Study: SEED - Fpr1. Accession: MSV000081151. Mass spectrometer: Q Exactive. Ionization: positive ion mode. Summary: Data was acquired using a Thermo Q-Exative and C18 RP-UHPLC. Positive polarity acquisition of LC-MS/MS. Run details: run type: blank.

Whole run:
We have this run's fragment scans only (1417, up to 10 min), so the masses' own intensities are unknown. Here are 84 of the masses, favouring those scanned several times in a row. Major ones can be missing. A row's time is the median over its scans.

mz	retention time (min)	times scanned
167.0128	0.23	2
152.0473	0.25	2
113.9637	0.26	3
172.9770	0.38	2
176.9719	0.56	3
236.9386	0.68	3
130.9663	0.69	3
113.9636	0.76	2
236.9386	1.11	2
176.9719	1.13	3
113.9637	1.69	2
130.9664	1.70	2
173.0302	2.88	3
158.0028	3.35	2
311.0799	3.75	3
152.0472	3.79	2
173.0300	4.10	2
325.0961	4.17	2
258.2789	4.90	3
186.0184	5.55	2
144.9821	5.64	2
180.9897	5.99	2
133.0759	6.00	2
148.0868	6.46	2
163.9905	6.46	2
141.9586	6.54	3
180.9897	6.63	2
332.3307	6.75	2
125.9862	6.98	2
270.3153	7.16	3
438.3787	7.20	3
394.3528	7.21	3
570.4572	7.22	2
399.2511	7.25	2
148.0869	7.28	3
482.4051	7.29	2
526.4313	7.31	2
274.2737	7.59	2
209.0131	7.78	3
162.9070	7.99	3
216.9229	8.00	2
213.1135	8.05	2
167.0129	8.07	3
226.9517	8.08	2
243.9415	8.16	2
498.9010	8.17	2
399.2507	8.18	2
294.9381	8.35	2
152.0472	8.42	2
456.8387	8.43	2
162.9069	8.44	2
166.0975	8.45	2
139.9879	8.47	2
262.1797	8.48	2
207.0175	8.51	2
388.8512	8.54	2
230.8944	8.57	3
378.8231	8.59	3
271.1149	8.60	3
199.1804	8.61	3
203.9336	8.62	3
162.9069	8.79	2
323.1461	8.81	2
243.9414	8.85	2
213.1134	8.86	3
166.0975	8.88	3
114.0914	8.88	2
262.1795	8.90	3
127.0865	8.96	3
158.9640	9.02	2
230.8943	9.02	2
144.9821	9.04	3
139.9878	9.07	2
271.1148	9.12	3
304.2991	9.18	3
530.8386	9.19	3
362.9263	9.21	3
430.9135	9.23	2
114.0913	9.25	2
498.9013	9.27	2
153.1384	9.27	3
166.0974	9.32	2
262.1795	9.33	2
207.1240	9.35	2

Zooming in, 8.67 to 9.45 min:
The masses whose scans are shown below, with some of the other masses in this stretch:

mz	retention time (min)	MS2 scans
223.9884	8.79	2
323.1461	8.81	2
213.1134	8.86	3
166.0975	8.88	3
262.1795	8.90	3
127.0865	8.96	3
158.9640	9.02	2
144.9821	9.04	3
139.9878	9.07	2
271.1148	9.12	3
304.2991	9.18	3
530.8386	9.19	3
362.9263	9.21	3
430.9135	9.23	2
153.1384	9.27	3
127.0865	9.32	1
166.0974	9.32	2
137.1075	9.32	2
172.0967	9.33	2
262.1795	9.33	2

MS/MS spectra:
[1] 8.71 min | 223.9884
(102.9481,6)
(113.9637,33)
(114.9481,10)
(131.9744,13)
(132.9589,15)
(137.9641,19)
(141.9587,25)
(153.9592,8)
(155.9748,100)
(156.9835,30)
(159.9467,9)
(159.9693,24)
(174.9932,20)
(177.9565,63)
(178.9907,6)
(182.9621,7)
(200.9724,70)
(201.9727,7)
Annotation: Likely inorganic or metal-containing ion.

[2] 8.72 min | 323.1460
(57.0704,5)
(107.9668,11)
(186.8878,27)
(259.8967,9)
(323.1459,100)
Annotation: Ion formula C15H24NaO6+; adduct and structure open. Another ion of the same compound would help confirm this.

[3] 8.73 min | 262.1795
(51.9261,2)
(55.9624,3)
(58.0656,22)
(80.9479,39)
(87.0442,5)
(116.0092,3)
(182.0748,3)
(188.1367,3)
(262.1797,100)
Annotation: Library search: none. Formula: undetermined.

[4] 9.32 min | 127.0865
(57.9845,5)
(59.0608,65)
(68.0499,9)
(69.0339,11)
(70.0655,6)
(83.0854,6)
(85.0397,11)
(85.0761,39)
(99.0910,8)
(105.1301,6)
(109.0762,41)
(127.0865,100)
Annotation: C6H11N2O+; most likely C6H10N2O as [M+H]+. No structure assigned.
Peak formulas, by exact mass:
  59.0608 = C2H7N2+
  68.0499 = C4H6N+
  69.0339 = C4H5O+
  70.0655 = C4H8N+
  85.0397 = C3H5N2O+
  85.0761 = C4H9N2+
  99.0910 = C5H11N2+
  109.0762 = C6H9N2+
  127.0865 = precursor
Ranked candidates for C6H10N2O [M+H]+:
  2,4-dimethyl-4,5-dihydro-1H-pyrimidin-6-one, CC1=NC(C)CC(=O)N1: 0.09
  2,5-dimethyl-4,5-dihydro-1H-pyrimidin-6-one, CC1=NCC(C)C(=O)N1: 0.05
  none of these: 0.86

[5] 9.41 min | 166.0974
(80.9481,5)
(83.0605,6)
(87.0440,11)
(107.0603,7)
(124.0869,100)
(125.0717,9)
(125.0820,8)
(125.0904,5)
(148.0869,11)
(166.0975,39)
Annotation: Ion formula C8H12N3O+; adduct and structure open.
Peak formulas, by exact mass:
  83.0605 = C4H7N2+
  107.0603 = C6H7N2+
  124.0869 = C6H10N3+
  125.0717 = C6H9N2O+
  148.0869 = C8H10N3+
  166.0975 = precursor

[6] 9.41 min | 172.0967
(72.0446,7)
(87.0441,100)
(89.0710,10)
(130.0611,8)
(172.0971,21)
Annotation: Ion formula C8H14NO3+; adduct and structure open.
Peak formulas, by exact mass:
  72.0446 = C3H6NO+
  87.0441 = C4H7O2+
  172.0971 = precursor

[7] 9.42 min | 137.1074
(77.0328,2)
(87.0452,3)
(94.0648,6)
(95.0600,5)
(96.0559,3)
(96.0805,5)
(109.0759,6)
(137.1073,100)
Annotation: Ion formula C8H13N2+; adduct and structure open.
Peak formulas, by exact mass:
  94.0648 = C6H8N+
  95.0600 = C5H7N2+
  96.0805 = C6H10N+
  109.0759 = C6H9N2+
  137.1073 = precursor

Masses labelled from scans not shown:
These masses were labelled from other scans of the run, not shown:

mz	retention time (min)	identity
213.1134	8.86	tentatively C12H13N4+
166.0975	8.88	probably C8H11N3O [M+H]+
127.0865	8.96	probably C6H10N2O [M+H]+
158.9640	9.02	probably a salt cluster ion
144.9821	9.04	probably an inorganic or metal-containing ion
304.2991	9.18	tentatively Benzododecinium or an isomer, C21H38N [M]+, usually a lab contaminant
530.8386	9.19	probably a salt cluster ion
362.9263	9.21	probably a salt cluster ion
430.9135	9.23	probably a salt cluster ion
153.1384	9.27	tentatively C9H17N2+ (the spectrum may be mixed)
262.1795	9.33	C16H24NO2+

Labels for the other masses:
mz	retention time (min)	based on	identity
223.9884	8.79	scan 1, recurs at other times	probably an inorganic or metal-containing ion (perhaps background, or a peak's tail)
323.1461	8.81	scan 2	probably C15H24NaO6+
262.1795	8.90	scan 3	unassigned
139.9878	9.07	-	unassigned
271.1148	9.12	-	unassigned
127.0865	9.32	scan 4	probably C6H10N2O [M+H]+
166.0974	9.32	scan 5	C8H12N3O+
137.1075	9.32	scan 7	C8H13N2+
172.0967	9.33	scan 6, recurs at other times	C8H14NO3+ (perhaps background, or a peak's tail)